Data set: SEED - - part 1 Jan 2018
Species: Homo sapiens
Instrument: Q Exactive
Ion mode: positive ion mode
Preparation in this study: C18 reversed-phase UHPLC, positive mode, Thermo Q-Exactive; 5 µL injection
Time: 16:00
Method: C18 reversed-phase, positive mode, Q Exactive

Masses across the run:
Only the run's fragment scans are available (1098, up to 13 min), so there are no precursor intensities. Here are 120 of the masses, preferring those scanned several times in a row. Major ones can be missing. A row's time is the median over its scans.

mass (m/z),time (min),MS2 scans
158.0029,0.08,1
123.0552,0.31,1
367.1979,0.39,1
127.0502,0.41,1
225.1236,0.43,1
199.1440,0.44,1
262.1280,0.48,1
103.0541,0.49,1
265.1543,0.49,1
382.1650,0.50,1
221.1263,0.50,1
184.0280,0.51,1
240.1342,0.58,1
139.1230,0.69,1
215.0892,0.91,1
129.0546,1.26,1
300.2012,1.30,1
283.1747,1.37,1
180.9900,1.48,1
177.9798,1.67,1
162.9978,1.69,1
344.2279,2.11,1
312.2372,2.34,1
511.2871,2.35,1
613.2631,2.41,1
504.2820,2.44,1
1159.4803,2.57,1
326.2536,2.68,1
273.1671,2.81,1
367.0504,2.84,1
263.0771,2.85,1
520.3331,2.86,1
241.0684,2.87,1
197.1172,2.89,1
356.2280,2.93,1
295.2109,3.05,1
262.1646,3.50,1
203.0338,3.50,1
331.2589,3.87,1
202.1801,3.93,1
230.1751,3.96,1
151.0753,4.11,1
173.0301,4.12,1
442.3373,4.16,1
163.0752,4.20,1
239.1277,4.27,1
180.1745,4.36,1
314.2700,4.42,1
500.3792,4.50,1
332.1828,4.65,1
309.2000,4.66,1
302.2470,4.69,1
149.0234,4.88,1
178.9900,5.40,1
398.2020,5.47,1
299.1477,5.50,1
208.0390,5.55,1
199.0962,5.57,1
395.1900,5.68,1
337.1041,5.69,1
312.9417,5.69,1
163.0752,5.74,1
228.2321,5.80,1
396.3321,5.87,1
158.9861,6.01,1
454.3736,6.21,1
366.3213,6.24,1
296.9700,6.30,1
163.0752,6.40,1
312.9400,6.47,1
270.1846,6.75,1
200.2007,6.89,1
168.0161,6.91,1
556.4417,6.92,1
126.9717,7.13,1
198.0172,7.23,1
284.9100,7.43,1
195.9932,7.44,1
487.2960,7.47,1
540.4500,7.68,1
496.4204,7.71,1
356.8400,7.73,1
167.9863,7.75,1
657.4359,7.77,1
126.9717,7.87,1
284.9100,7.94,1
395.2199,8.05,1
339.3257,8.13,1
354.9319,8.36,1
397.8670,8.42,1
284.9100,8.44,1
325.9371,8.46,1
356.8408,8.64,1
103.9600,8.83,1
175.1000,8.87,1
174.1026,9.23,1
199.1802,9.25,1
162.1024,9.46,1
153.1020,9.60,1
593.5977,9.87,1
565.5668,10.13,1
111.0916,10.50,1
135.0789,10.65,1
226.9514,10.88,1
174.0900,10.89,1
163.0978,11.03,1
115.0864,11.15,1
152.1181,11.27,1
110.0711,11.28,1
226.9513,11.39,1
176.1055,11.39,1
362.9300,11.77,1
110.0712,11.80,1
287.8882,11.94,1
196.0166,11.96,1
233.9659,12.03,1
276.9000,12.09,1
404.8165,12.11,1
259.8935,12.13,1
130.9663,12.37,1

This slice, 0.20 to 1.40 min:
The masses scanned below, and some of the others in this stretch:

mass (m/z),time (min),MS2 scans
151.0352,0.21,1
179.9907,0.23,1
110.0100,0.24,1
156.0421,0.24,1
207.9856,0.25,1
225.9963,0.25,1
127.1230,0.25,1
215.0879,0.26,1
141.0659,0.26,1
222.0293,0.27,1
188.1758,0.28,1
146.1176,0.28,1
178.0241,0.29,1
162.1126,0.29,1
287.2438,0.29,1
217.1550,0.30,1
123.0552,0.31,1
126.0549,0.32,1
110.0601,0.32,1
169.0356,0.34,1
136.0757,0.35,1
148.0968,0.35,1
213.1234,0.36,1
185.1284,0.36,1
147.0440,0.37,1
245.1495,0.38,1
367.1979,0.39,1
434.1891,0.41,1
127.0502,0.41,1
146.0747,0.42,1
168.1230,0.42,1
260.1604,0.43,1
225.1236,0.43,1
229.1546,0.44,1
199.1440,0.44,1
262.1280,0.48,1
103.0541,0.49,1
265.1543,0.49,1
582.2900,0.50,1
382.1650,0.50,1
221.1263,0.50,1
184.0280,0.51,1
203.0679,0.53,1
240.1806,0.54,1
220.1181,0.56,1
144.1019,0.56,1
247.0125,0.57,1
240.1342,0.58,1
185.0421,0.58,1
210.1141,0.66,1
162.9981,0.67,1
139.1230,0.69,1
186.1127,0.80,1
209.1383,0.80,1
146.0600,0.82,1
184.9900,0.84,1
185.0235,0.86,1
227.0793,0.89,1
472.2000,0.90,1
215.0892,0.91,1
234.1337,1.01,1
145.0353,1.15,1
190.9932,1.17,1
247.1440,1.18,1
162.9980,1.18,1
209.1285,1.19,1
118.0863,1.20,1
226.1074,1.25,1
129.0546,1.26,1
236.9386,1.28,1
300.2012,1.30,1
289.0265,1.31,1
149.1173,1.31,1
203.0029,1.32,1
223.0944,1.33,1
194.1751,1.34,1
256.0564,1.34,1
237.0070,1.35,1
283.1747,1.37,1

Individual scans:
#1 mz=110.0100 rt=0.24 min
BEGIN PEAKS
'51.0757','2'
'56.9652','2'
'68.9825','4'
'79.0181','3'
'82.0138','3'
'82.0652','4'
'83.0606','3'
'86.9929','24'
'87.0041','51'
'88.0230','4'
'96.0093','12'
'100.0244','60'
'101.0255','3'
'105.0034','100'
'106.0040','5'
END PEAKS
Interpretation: Probably not a sample metabolite as such: magnesium adduct ion, MgC3H4NO2+.

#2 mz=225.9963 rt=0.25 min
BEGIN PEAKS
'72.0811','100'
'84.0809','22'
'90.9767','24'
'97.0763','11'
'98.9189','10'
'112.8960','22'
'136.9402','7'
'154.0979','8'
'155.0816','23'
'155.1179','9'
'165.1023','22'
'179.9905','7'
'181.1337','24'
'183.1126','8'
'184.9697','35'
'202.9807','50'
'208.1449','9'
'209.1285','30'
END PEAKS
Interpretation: No confident match or formula.

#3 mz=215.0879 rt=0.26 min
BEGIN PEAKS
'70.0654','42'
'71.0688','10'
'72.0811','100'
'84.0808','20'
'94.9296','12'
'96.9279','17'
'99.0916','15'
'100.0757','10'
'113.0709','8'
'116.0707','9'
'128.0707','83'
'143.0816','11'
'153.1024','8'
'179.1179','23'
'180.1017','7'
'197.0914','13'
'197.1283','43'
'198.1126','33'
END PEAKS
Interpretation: No confident match or formula.

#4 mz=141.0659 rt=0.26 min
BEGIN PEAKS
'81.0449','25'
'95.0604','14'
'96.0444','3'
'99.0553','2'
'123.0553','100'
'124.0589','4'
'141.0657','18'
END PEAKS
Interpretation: Tentatively imidazole propionate, O=C(O)CCc1c[nH]cn1 (C6H8N2O2, [M+H]+). Class: Azoles.
Ranked candidates for C6H8N2O2 [M+H]+:
- imidazole propionate, O=C(O)CCc1c[nH]cn1, p=53%
- 2-(1,2-dihydropyrazin-2-yl)acetic acid, O=C(O)CC1C=NC=CN1, p=5%
- something else, p=42%
Assigned peaks:
- m/z 141.0657 C6H9N2O2+ (precursor)
- m/z 123.0553 C6H7N2O+
- m/z 95.0604 C5H7N2+
- m/z 81.0449 C4H5N2+

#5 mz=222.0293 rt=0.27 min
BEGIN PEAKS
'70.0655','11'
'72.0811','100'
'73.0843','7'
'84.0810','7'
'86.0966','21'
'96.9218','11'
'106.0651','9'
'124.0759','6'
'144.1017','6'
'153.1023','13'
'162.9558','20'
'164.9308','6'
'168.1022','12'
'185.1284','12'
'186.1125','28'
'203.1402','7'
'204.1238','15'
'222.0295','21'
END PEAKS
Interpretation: Tentatively Phosphocholine, C[N+](C)(C)CCOP(=O)([O-])O (C5H14NO4P, [M+K]+). This ion alone may not settle the call.
Assigned peaks:
- m/z 222.0295 C5H14KNO4P+ (precursor)
- m/z 162.9558 C2H5KO4P+
- m/z 86.0966 C5H12N+
- m/z 84.0810 C5H10N+
- m/z 72.0811 C4H10N+
- m/z 70.0655 C4H8N+

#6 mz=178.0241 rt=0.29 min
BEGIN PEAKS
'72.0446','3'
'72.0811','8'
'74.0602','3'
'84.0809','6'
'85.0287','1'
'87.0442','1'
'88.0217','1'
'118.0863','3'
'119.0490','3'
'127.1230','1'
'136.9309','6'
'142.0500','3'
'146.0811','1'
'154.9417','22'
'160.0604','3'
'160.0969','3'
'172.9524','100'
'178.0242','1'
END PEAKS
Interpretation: No annotation.

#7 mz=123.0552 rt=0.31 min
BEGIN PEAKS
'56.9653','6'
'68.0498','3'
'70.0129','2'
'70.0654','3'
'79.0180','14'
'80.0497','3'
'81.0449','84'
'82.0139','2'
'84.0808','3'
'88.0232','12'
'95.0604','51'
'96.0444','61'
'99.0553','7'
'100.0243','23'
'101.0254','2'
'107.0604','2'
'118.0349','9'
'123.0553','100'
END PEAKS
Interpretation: Elutes with scan 4, and the two masses fit one molecule, C6H8N2O2, as [M+H]+ there and [M+H-H2O]+ here. The ion is then C6H7N2O+.
Ranked candidates:
- 2-Acetylpyrazine, CC(=O)c1cnccn1 as [M+H]+, p=40%
- imidazole propionate, O=C(O)CCc1c[nH]cn1 as [M+H-H2O]+, p=7%
- something else, p=53%
Assigned peaks:
- m/z 123.0553 C6H7N2O+ (precursor)
- m/z 96.0444 C5H6NO+
- m/z 95.0604 C5H7N2+
- m/z 81.0449 C4H5N2+
- m/z 79.0180 C5H3O+

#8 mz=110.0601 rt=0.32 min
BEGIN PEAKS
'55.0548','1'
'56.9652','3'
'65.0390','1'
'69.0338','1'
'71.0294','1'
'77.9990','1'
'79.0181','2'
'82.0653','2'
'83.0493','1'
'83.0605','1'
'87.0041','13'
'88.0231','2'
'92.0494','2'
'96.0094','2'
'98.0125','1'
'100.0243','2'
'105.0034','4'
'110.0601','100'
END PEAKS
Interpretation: Composition C6H8NO+; not identified further. This ion alone may not settle the call.

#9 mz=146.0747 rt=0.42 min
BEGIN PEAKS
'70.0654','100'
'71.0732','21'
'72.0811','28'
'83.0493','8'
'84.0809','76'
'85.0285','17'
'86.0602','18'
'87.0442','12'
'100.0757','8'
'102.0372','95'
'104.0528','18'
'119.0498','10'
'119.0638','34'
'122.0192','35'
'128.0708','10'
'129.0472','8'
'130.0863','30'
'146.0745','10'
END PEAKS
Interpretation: C5H12N3S+; most likely C5H11N3S as [M+H]+. No structure assigned.
Assigned peaks:
- m/z 146.0745 C5H12N3S+ (precursor)
- m/z 129.0472 C5H9N2S+
- m/z 119.0638 C4H11N2S+
- m/z 104.0528 C4H10NS+
- m/z 102.0372 C4H8NS+
- m/z 84.0809 C5H10N+
- m/z 72.0811 C4H10N+
- m/z 70.0654 C4H8N+

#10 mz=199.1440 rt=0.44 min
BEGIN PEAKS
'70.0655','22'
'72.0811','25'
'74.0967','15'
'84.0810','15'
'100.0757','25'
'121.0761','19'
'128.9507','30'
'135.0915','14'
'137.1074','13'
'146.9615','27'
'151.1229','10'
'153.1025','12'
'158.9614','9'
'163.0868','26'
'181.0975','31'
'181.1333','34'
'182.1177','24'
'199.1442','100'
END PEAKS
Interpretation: Ion formula probably C10H19N2O2+.
Assigned peaks:
- m/z 199.1442 C10H19N2O2+ (precursor)
- m/z 182.1177 C10H16NO2+
- m/z 181.1333 C10H17N2O+
- m/z 153.1025 C8H13N2O+
- m/z 151.1229 C9H15N2+
- m/z 137.1074 C8H13N2+
- m/z 135.0915 C8H11N2+
- m/z 121.0761 C7H9N2+
- m/z 100.0757 C5H10NO+
- m/z 84.0810 C5H10N+
- m/z 74.0967 C4H12N+
- m/z 72.0811 C4H10N+
- m/z 70.0655 C4H8N+

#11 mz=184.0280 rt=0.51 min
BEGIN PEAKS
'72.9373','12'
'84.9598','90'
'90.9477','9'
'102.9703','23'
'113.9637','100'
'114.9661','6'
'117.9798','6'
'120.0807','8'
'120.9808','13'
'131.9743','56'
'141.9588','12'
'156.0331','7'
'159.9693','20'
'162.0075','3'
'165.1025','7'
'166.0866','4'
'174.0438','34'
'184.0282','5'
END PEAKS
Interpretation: Reads as inorganic or metal-containing ion.

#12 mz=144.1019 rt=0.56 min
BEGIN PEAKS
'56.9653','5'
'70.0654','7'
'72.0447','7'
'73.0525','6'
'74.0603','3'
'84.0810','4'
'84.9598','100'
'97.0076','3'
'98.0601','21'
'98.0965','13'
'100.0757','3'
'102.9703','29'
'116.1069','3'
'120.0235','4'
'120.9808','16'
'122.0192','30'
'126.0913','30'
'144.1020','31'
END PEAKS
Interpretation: Composition C7H14NO2+; not identified further. Much of the strong signal is not assigned to this ion.

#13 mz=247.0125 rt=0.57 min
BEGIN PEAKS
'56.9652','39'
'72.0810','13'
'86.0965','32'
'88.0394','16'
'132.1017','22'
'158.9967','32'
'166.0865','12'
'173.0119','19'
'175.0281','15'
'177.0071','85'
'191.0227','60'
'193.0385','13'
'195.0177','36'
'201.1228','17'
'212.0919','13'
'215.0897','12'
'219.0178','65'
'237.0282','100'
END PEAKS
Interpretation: Reads as metal adduct ion.

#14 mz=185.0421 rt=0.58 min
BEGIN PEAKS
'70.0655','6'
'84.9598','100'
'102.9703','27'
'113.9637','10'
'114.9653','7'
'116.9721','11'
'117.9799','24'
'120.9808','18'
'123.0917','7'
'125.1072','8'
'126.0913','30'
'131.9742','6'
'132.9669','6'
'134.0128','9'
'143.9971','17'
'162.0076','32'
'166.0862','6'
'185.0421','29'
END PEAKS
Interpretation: Ion formula probably C6H10NaO5+. This spectrum alone may not be enough to confirm it. Much of the strong signal is not assigned to this ion.

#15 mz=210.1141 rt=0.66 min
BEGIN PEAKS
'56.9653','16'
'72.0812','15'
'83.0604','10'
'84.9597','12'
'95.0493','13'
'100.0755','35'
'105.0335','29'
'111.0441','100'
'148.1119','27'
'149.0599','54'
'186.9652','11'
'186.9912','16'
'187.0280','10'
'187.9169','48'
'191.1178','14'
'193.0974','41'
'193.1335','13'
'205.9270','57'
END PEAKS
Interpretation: Low-mass fragments fit 148.1119 C10H14N+, 111.0441 C6H7O2+, 100.0755 C5H10NO+, 95.0493 C6H7O+, 72.0812 C4H10N+.

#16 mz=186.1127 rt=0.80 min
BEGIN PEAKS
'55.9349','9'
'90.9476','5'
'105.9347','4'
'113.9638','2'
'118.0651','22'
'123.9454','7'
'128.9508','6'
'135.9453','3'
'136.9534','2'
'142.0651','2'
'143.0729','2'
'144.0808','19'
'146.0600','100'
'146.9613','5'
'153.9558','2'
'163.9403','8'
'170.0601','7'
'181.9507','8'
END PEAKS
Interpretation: Ion formula probably C9H16NO3+. Much of the strong signal is not assigned to this ion.

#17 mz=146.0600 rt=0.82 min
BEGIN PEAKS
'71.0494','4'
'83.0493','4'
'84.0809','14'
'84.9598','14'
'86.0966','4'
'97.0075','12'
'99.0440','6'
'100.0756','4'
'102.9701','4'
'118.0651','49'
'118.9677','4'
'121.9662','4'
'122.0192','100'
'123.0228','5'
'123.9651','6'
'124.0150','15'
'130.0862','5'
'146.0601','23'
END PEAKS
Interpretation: Composition C9H8NO+; not identified further. May be an in-source fragment. Much of the strong signal is not assigned to this ion.

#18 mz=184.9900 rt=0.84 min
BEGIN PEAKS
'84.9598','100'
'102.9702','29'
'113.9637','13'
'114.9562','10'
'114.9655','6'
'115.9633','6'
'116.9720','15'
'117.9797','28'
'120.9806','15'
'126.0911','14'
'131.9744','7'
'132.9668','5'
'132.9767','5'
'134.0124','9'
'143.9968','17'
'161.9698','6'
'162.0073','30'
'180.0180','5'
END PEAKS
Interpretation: Reads as inorganic or metal-containing ion.

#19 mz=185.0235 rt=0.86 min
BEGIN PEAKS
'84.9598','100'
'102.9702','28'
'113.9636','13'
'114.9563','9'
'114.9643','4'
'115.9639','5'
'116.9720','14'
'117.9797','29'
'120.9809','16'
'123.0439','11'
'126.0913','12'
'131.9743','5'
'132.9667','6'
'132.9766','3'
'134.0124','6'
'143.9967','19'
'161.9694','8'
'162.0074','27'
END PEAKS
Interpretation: Reads as inorganic or metal-containing ion.

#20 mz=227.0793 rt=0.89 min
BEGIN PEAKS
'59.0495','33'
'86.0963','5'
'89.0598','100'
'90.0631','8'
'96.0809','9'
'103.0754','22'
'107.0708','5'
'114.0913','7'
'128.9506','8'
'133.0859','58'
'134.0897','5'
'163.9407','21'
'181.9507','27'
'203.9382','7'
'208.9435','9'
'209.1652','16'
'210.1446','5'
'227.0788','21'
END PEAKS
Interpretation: Composition C11H12N2NaO2+; not identified further. This ion alone may not settle the call.

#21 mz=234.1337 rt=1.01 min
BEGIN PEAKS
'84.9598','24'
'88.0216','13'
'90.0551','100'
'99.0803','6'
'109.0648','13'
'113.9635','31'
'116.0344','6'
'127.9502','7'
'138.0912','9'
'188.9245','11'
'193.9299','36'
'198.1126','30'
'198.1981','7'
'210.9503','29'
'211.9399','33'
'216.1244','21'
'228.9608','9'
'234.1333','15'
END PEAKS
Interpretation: C10H20NO5+; most likely C10H19NO5 as [M+H]+. No structure assigned.

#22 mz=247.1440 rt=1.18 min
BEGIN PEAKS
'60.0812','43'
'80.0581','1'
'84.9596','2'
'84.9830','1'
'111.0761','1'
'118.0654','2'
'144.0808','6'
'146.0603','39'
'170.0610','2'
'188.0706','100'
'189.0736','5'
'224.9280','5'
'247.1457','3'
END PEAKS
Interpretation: [M+H]+, C14H18N2O2, C[N+](C)(C)C(Cc1c[nH]c2ccccc12)C(=O)[O-], Hypaphorine [level 2]. Class: Organic acids and derivatives > Carboxylic acids and derivatives.
Assigned peaks:
- m/z 247.1457 C14H19N2O2+ (precursor)
- m/z 188.0706 C11H10NO2+
- m/z 170.0610 C11H8NO+
- m/z 146.0603 C9H8NO+
- m/z 144.0808 C10H10N+
- m/z 118.0654 C8H8N+ (*c1c[nH]c2ccccc12)
- m/z 60.0812 C3H10N+ protonated trimethylamine

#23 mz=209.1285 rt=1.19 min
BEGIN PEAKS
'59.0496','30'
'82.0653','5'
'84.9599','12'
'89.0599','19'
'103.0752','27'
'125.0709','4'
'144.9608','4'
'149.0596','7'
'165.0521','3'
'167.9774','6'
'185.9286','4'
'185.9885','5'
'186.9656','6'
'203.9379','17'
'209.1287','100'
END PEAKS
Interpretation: Ion formula probably C11H17N2O2+.
Assigned peaks:
- m/z 209.1287 C11H17N2O2+ (precursor)
- m/z 149.0596 C9H9O2+
- m/z 125.0709 C6H9N2O+
- m/z 103.0752 C5H11O2+
- m/z 82.0653 C5H8N+
- m/z 59.0496 C3H7O+

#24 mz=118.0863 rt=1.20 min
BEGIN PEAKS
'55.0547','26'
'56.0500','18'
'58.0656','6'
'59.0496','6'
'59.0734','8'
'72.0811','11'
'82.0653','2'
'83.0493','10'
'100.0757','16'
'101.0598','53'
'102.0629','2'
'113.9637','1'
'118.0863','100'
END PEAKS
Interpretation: C5H11NO2, [M+H]+: 5-aminopentanoate or an isomer (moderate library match). NCCCCC(=O)O Could also be 3-Amino-2,2-dimethylpropanoic acid (CC(C)(CN)C(=O)O). Compound class: Organic acids and derivatives / Carboxylic acids and derivatives.
Assigned peaks:
- m/z 118.0863 C5H12NO2+ (precursor)
- m/z 101.0598 C5H9O2+
- m/z 100.0757 C5H10NO+
- m/z 83.0493 C5H7O+
- m/z 82.0653 C5H8N+
- m/z 72.0811 C4H10N+
- m/z 59.0496 C3H7O+
- m/z 58.0656 C3H8N+
- m/z 56.0500 C3H6N+
- m/z 55.0547 C4H7+

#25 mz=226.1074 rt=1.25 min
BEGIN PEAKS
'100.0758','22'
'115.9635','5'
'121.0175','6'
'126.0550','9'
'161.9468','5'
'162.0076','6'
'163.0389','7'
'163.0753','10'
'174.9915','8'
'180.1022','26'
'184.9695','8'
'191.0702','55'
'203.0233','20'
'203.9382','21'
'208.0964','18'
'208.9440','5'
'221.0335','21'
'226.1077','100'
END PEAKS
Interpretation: Composition C11H16NO4+; not identified further.
Assigned peaks:
- m/z 226.1077 C11H16NO4+ (precursor)
- m/z 208.0964 C11H14NO3+
- m/z 191.0702 C11H11O3+
- m/z 180.1022 C10H14NO2+
- m/z 163.0753 C10H11O2+
- m/z 163.0389 C9H7O3+
- m/z 126.0550 C6H8NO2+
- m/z 100.0758 C5H10NO+

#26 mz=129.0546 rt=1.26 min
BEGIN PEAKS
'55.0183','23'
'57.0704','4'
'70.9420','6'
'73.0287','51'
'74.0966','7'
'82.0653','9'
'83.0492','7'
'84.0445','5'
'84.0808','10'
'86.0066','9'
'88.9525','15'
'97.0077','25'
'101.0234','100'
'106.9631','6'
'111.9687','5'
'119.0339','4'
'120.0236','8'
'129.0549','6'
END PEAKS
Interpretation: Composition C6H9O3+; not identified further.
Assigned peaks:
- m/z 129.0549 C6H9O3+ (precursor)
- m/z 101.0234 C4H5O3+
- m/z 83.0492 C5H7O+
- m/z 73.0287 C3H5O2+
- m/z 55.0183 C3H3O+

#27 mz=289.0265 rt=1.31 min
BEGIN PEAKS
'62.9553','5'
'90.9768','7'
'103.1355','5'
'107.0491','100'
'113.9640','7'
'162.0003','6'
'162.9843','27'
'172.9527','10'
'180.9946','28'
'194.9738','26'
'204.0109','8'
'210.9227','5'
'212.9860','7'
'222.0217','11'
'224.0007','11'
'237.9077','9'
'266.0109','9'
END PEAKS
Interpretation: Reads as inorganic or metal-containing ion.

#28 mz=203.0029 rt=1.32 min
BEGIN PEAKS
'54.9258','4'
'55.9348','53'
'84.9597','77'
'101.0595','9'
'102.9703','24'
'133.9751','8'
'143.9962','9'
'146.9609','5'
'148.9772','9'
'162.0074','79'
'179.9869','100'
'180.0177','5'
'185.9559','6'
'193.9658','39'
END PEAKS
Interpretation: Reads as inorganic or metal-containing ion. A better scan would help confirm this.

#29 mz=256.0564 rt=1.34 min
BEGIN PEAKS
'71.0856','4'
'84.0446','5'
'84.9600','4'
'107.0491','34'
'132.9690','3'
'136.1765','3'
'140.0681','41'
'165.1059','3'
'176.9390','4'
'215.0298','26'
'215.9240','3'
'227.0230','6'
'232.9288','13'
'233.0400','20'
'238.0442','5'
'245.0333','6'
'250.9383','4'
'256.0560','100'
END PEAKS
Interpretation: Low-mass fragments fit 107.0491 C7H7O+, 84.0446 C4H6NO+, 71.0856 C5H11+.

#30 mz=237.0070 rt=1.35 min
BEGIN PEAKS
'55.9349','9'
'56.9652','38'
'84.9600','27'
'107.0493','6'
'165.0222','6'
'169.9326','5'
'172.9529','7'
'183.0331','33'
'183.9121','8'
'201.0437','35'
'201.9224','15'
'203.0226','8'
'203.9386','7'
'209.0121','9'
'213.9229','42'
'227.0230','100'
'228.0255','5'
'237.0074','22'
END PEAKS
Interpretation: Probably not a sample metabolite as such: calcium adduct ion, CaC9H9O5+.

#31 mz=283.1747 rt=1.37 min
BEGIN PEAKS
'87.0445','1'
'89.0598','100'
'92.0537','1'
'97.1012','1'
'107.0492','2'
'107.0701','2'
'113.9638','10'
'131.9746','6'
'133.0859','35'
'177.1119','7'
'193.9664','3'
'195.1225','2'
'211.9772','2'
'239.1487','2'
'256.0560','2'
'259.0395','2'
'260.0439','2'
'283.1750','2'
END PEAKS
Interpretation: C12H26O7, seen as [M+H]+. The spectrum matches Hexaethylene glycol, OCCOCCOCCOCCOCCOCCO (MSI level 2). Class: Organic oxygen compounds > Organooxygen compounds.
Assigned peaks:
- m/z 283.1750 C12H27O7+ (precursor)
- m/z 239.1487 C10H23O6+
- m/z 195.1225 C8H19O5+ (*OCCOCCOCCOCCO)
- m/z 177.1119 C8H17O4+ (*CCOCCOCCOCCO)
- m/z 133.0859 C6H13O3+ (*CCOCCOCCO)
- m/z 89.0598 C4H9O2+ (*CCOCCO)
- m/z 87.0445 C4H7O2+

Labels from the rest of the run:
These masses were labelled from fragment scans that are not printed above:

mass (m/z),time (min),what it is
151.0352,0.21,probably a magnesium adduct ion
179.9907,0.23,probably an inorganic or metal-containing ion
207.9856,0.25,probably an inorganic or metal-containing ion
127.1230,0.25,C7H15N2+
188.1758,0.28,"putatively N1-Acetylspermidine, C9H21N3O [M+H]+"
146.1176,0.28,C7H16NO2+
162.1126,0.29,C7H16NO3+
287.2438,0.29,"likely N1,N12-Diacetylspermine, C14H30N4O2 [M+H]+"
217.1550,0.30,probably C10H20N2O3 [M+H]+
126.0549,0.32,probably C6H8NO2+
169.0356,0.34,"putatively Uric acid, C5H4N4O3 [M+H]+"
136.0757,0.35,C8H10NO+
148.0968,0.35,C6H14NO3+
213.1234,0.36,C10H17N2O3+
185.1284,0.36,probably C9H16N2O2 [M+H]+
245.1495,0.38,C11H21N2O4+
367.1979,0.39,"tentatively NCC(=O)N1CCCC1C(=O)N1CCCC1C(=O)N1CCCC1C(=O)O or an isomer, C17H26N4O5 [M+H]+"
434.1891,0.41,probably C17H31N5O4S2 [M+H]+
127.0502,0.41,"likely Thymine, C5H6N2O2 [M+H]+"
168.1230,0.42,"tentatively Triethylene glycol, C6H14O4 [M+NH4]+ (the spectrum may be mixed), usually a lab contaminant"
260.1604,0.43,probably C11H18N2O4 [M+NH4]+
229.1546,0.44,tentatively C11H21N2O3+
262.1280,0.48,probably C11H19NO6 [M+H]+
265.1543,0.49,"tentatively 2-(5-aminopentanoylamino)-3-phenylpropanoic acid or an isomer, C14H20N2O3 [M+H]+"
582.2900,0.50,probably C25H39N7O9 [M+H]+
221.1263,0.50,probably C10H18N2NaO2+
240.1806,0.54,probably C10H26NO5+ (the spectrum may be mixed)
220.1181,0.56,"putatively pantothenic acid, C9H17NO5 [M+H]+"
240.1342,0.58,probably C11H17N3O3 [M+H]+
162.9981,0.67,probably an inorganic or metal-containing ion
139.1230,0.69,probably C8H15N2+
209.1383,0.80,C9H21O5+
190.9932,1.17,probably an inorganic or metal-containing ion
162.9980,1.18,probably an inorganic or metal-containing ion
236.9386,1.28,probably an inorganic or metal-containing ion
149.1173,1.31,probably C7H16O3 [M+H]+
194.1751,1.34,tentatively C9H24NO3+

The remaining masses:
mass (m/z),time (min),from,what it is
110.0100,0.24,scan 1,probably a magnesium adduct ion
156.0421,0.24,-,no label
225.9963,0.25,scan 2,no label
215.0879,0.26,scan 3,no label
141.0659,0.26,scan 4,"tentatively imidazole propionate, C6H8N2O2 [M+H]+"
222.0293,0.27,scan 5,"tentatively Phosphocholine, C5H14NO4P [M+K]+"
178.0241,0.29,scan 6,no label
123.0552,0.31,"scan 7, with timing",probably [M+H-H2O]+ of the molecule that gives 141.0659 (tentatively imidazole propionate)
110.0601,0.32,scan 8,probably C6H8NO+
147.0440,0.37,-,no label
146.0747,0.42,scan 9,probably C5H11N3S [M+H]+
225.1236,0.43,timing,probably [M+H-H2O]+ of the molecule that gives 260.1604 (C11H18N2O4)
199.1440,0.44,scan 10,tentatively C10H19N2O2+
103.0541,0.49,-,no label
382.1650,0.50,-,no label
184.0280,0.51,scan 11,probably an inorganic or metal-containing ion
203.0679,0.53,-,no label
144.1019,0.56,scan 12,probably C7H14NO2+ (the spectrum may be mixed)
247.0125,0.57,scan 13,probably a metal adduct ion
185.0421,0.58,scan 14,tentatively C6H10NaO5+ (the spectrum may be mixed)
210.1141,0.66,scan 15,no label
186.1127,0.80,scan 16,tentatively C9H16NO3+ (the spectrum may be mixed)
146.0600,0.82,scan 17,probably C9H8NO+ (the spectrum may be mixed)
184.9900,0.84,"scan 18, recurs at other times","probably an inorganic or metal-containing ion (perhaps background, or a peak's tail)"
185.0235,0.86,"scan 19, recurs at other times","probably an inorganic or metal-containing ion (perhaps background, or a peak's tail)"
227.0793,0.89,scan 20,probably C11H12N2NaO2+
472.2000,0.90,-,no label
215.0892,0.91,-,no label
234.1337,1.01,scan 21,probably C10H19NO5 [M+H]+
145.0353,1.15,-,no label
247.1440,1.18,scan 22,"putatively Hypaphorine, C14H18N2O2 [M+H]+"
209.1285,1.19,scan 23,tentatively C11H17N2O2+
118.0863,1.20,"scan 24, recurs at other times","tentatively 5-aminopentanoate or an isomer, C5H11NO2 [M+H]+ (perhaps background, or a peak's tail)"
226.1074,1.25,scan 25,C11H16NO4+
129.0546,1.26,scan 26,C6H9O3+
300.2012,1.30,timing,"probably [M+NH4]+ of the molecule that gives 283.1747 (putatively Hexaethylene glycol), usually a lab contaminant"
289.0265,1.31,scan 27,probably an inorganic or metal-containing ion
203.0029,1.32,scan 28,probably an inorganic or metal-containing ion
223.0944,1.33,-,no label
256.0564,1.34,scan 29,no label
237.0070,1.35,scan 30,probably a calcium adduct ion
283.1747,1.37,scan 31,"putatively Hexaethylene glycol, C12H26O7 [M+H]+, usually a lab contaminant"

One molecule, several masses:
- At 0.26 min, 2 masses probably come from one molecule, tentatively imidazole propionate (C6H8N2O2): 141.0659 [M+H]+ and 123.0552 [M+H-H2O]+.
- At 0.43 min, 2 masses probably come from one molecule, C11H18N2O4: 260.1604 [M+NH4]+ and 225.1236 [M+H-H2O]+.
- At 1.37 min, 2 masses probably come from one molecule, putatively Hexaethylene glycol (C12H26O7), usually a lab contaminant: 283.1747 [M+H]+ and 300.2012 [M+NH4]+.